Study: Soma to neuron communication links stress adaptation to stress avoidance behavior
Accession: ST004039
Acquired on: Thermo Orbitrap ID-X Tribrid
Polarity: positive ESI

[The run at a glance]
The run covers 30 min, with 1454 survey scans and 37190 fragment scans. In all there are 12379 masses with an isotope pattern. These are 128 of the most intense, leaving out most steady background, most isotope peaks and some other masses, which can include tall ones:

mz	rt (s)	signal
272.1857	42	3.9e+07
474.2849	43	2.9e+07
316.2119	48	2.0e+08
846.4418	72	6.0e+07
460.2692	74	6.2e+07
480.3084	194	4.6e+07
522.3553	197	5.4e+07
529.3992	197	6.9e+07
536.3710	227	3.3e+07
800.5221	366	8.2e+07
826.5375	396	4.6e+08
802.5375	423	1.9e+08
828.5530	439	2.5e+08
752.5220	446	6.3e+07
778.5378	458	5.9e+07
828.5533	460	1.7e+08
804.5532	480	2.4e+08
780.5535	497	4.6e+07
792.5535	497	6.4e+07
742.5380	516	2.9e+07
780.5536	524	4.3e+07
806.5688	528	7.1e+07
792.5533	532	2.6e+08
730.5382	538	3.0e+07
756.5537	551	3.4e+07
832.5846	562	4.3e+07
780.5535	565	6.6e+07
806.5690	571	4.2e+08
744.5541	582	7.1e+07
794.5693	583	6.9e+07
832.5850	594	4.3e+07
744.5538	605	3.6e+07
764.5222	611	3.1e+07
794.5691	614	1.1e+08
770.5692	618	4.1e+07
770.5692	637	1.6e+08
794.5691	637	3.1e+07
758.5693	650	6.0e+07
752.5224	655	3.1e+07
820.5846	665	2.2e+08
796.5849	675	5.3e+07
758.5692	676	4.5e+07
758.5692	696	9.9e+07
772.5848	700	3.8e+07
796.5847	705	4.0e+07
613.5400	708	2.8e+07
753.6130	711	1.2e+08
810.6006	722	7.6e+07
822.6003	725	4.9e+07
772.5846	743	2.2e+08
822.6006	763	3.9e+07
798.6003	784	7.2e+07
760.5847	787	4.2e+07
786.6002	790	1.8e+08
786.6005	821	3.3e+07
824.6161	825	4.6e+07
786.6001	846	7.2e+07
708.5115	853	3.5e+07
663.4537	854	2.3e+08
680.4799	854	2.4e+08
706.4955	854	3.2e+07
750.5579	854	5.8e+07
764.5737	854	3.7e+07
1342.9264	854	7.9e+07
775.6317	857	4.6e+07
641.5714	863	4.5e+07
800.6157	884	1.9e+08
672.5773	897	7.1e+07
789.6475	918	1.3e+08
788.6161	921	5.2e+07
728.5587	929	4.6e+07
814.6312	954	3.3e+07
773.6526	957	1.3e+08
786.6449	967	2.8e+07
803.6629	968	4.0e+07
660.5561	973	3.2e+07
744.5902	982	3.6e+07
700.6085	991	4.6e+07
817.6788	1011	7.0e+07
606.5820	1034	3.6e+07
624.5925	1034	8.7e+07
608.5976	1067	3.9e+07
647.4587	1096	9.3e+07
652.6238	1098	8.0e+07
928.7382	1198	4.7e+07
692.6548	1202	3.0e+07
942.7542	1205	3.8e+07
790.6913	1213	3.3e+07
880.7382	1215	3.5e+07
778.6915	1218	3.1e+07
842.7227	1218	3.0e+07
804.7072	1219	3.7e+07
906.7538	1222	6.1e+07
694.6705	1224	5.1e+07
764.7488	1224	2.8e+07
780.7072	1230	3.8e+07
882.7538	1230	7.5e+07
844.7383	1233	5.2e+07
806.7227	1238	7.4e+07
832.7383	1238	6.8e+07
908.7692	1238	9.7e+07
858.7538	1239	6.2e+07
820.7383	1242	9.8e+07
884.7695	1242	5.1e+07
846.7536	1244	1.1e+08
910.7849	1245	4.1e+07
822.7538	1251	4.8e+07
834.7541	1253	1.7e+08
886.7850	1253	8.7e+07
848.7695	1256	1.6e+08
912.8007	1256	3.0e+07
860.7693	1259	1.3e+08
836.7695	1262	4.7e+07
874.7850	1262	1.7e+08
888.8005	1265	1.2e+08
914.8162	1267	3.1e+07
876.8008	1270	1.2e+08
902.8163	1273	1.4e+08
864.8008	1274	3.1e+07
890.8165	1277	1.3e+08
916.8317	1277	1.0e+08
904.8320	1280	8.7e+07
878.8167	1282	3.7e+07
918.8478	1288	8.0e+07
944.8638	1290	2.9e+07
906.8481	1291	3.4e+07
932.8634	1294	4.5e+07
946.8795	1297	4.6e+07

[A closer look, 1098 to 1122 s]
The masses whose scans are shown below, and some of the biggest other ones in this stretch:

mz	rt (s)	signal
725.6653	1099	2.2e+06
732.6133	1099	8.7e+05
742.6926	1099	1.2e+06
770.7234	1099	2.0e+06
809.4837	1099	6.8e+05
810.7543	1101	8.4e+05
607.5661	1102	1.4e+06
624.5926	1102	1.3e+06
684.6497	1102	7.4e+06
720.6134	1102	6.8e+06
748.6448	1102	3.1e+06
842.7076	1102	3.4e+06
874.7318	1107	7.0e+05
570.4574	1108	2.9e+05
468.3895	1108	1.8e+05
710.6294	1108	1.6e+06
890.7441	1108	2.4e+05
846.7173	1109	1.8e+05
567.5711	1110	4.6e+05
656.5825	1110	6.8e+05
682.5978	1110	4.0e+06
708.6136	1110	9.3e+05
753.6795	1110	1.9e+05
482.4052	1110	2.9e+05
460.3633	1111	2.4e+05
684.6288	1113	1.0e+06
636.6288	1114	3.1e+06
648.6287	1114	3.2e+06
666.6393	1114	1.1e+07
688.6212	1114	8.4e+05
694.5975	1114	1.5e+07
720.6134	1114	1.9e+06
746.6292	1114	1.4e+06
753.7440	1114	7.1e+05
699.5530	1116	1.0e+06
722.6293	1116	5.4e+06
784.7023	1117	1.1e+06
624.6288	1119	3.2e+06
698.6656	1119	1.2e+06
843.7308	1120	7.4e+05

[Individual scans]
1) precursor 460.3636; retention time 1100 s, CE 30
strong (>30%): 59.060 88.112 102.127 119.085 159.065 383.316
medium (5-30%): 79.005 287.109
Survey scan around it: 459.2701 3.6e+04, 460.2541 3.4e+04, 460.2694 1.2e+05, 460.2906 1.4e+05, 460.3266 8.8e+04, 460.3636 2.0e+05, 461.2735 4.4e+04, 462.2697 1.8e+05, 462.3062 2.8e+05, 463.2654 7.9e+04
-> The ion is C25H50NO6+. Estimated probability 0.96.
Fragment ions:
159.065 = C7H11O4+
119.085 = C9H11+

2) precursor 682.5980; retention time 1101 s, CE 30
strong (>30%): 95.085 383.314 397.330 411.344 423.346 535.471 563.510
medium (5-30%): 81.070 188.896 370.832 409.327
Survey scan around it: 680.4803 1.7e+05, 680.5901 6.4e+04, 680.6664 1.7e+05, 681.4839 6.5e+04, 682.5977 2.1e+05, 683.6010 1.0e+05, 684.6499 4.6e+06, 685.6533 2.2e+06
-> [M+NH4]+ of TG 38:1, C41H76O6 (rule-based lipid annotation). Only the total of carbons and double bonds is known.
Fragment ions:
535.471 = C34H63O4+
423.346 = C26H47O4+
397.330 = C24H45O4+
95.085 = C7H11+
81.070 = C6H9+

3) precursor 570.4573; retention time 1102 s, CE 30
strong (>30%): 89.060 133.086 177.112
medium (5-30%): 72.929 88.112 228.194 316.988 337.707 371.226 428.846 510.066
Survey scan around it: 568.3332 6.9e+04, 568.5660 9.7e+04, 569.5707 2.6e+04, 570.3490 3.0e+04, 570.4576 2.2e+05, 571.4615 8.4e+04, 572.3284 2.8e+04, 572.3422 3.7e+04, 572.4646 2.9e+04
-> C29H64NO9+; most likely C29H60O9 as [M+NH4]+. No structure assigned. Estimated probability 0.91.
Chance of each structure for C29H60O9 [M+NH4]+:
CCCCCCCCCCCC(C)OCCOCCOCCOCCOCCOCCOCCOCCO 0.26
CCCCCCCCCCCCCOCCOCCOCCOCCOCCOCCOCCOCCO 0.14
CCCCCCCCCCC(CC)OCCOCCOCCOCCOCCOCCOCCOCCO (in silico) 0.04
CCCCCCC(CCCCCC)OCCOCCOCCOCCOCCOCCOCCOCCO (in silico) 0.03
something else 0.53
Fragment ions:
371.226 = C16H35O9+
177.112 = C8H17O4+
133.086 = C6H13O3+
89.060 = C4H9O2+

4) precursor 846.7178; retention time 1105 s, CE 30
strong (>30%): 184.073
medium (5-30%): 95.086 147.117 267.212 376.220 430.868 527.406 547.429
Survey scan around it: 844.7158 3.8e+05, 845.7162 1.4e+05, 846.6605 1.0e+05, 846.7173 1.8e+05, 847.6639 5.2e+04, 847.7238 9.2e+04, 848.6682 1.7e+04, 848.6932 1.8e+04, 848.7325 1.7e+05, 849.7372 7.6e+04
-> Fragments with one fitting formula: 147.117 C11H15+, 95.086 C7H11+.

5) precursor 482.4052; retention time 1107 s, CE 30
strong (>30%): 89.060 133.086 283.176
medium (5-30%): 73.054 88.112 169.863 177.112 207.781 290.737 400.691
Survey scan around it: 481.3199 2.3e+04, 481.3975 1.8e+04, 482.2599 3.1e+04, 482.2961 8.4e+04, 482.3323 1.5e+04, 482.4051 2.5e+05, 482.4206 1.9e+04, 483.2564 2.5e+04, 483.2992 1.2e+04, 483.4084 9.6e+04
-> The ion is C25H56NO7+. Estimated probability 0.98. Likely class: Organooxygen compounds.

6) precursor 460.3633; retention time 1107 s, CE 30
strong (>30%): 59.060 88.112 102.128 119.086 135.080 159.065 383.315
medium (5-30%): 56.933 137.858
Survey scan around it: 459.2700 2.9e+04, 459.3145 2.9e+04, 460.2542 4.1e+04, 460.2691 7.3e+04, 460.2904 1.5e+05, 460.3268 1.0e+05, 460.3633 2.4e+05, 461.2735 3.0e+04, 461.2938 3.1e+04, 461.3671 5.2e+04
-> The ion is C25H50NO6+. Estimated probability 0.96.
Fragment ions:
383.315 = C23H43O4+
159.065 = C7H11O4+
135.080 = C9H11O+
119.086 = C9H11+

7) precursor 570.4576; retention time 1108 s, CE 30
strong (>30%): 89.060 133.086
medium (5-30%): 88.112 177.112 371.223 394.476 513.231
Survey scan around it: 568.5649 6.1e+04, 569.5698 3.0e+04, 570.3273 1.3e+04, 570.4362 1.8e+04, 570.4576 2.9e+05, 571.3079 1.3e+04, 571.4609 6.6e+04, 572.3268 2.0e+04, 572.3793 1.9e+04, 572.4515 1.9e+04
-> The ion is C29H64NO9+. Estimated probability 0.97. Likely class: Organooxygen compounds.
Fragment ions:
177.112 = C8H17O4+
133.086 = C6H13O3+
89.060 = C4H9O2+

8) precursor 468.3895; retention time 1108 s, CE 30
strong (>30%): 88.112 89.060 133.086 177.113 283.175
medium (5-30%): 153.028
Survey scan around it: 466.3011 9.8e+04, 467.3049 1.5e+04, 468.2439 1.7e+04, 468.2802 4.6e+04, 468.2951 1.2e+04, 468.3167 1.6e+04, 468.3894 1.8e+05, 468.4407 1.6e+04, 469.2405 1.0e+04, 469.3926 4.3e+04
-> Tentative composition C24H54NO7+. Estimated probability 0.77.
Fragment ions:
283.175 = C12H27O7+

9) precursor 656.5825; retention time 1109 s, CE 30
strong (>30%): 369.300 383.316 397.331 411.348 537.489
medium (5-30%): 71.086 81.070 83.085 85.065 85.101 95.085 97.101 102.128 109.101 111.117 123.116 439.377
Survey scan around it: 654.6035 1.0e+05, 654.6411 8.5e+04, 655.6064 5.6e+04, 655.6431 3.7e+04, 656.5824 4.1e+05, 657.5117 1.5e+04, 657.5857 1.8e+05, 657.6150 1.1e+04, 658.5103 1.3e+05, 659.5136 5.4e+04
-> The ion is C39H78NO6+. Estimated probability 0.99. Likely class: Glycerolipids.
Fragment ions:
537.489 = C37H63NO+•
439.377 = C27H51O4+
397.331 = C24H45O4+
383.316 = C23H43O4+
369.300 = C22H41O4+
123.116 = C9H15+
111.117 = C8H15+
109.101 = C8H13+
97.101 = C7H13+
95.085 = C7H11+
85.101 = C6H13+
85.065 = C5H9O+
83.085 = C6H11+
81.070 = C6H9+
71.086 = C5H11+

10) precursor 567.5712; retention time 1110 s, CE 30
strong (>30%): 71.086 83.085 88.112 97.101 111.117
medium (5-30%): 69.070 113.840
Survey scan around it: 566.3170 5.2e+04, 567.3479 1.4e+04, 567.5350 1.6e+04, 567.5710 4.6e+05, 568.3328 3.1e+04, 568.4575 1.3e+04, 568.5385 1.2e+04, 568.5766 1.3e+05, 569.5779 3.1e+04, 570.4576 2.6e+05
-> Fragments with one fitting formula: 111.117 C8H15+, 97.101 C7H13+, 88.112 C5H14N+, 83.085 C6H11+, 71.086 C5H11+, 69.070 C5H9+.

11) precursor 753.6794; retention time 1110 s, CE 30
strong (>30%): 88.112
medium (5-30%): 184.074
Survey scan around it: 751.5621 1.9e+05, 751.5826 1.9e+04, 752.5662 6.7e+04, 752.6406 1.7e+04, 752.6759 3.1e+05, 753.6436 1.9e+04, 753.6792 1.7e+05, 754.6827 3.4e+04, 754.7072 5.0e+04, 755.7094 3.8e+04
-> The ion is C46H90NO6+. Estimated probability 0.97. Likely class: Glycerolipids. What was isolated is the M+1 isotope of that ion.

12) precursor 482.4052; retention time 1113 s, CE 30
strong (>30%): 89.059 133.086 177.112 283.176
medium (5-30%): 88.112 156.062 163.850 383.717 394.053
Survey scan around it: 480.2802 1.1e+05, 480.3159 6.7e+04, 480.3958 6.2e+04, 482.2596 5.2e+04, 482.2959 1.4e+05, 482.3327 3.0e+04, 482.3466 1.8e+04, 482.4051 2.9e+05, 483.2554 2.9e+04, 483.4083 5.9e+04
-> C25H56NO7+; most likely C25H52O7 as [M+NH4]+. No structure assigned. Estimated probability 0.92. Likely class: Organooxygen compounds.
Chance of each structure for C25H52O7 [M+NH4]+:
CCCCCCCCCCCCCOCCOCCOCCOCCOCCOCCO 0.28
CCCCCCCCCCCC(C)OCCOCCOCCOCCOCCOCCO (in silico) 0.06
something else 0.66

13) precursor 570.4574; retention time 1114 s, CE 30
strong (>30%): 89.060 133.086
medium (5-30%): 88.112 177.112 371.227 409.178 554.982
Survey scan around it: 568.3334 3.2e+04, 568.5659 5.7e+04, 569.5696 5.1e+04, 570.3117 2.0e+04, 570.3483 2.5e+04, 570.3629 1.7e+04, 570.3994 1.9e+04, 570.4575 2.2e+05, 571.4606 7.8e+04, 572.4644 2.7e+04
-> C29H64NO9+; most likely C29H60O9 as [M+NH4]+. No structure assigned. Estimated probability 0.94.
Chance of each structure for C29H60O9 [M+NH4]+:
CCCCCCCCCCCC(C)OCCOCCOCCOCCOCCOCCOCCOCCO 0.26
CCCCCCCCCCCCCOCCOCCOCCOCCOCCOCCOCCOCCO 0.14
CCCCCCCCCCC(CC)OCCOCCOCCOCCOCCOCCOCCOCCO (in silico) 0.04
CCCCCCC(CCCCCC)OCCOCCOCCOCCOCCOCCOCCOCCO (in silico) 0.03
something else 0.53
Fragment ions:
371.227 = C16H35O9+
177.112 = C8H17O4+
133.086 = C6H13O3+
89.060 = C4H9O2+

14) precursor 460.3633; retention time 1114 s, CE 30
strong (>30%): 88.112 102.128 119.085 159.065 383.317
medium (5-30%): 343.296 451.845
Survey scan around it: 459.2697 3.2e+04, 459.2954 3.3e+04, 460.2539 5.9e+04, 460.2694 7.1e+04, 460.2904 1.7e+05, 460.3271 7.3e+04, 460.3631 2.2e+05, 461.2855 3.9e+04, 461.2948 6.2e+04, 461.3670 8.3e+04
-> The ion is C25H50NO6+. Estimated probability 0.96.
Fragment ions:
159.065 = C7H11O4+
119.085 = C9H11+

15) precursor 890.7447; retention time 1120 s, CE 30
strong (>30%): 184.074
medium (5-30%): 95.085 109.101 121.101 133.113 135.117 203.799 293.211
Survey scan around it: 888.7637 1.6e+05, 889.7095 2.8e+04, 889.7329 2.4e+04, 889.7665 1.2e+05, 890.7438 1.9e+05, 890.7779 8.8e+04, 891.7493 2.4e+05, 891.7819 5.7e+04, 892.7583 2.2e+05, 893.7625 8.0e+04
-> Fragments with one fitting formula: 135.117 C10H15+, 121.101 C9H13+, 109.101 C8H13+, 95.085 C7H11+.

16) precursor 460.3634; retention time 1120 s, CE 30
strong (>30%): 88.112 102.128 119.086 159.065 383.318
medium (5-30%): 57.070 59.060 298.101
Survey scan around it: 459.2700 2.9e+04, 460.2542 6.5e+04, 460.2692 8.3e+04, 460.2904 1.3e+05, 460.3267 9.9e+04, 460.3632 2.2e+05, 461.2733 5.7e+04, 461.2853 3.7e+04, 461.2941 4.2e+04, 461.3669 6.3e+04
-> The ion is C25H50NO6+. Estimated probability 0.96.
Fragment ions:
159.065 = C7H11O4+
119.086 = C9H11+
57.070 = C4H9+

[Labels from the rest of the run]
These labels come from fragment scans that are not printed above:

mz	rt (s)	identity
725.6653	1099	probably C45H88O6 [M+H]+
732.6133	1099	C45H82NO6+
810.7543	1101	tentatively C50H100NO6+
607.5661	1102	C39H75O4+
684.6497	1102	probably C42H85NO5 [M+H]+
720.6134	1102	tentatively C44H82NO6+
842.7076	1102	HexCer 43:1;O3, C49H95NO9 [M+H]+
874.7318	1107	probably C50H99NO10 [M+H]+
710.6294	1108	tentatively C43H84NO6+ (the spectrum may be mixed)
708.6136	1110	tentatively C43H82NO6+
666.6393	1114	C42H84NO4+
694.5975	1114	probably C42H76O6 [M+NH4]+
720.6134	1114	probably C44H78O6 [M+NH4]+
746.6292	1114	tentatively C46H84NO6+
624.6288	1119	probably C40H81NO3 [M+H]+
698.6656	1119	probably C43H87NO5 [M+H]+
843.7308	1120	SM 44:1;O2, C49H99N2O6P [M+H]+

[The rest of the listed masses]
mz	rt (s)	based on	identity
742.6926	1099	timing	probably [M+NH4]+ of the molecule that gives 725.6653 (C45H88O6)
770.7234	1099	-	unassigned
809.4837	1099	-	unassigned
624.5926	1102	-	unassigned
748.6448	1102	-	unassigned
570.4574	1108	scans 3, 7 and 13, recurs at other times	probably C29H60O9 [M+NH4]+ (perhaps background, or a peak's tail)
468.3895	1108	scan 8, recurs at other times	tentatively C24H54NO7+ (perhaps background, or a peak's tail)
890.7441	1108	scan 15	unassigned
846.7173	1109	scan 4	unassigned
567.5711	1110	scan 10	unassigned
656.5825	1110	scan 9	C39H78NO6+
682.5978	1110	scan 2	TG 38:1, C41H76O6 [M+NH4]+
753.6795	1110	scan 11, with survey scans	probably an isotope peak of 752.6761
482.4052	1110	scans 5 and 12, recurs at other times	probably C25H52O7 [M+NH4]+ (perhaps background, or a peak's tail)
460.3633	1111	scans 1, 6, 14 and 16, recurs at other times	C25H50NO6+ (perhaps background, or a peak's tail)
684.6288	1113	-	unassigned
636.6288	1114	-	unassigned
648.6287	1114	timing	probably [M+H-H2O]+ of the molecule that gives 666.6393 (C42H83NO4)
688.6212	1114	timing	probably [M+Na]+ of the molecule that gives 666.6393 (C42H83NO4)
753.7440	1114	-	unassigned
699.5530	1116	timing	probably [M+Na]+ of the molecule that gives 694.5975 (C42H76O6)
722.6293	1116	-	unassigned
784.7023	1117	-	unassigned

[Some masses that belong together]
- At 1099 s, 2 masses probably come from one molecule, C45H88O6: 725.6653 [M+H]+ and 742.6926 [M+NH4]+.
- At 1114 s, 2 masses probably come from one molecule, C42H76O6: 694.5975 [M+NH4]+ and 699.5530 [M+Na]+.
- At 1114 s, 3 masses probably come from one molecule, C42H83NO4: 666.6393 [M+H]+, 688.6212 [M+Na]+ and 648.6287 [M+H-H2O]+.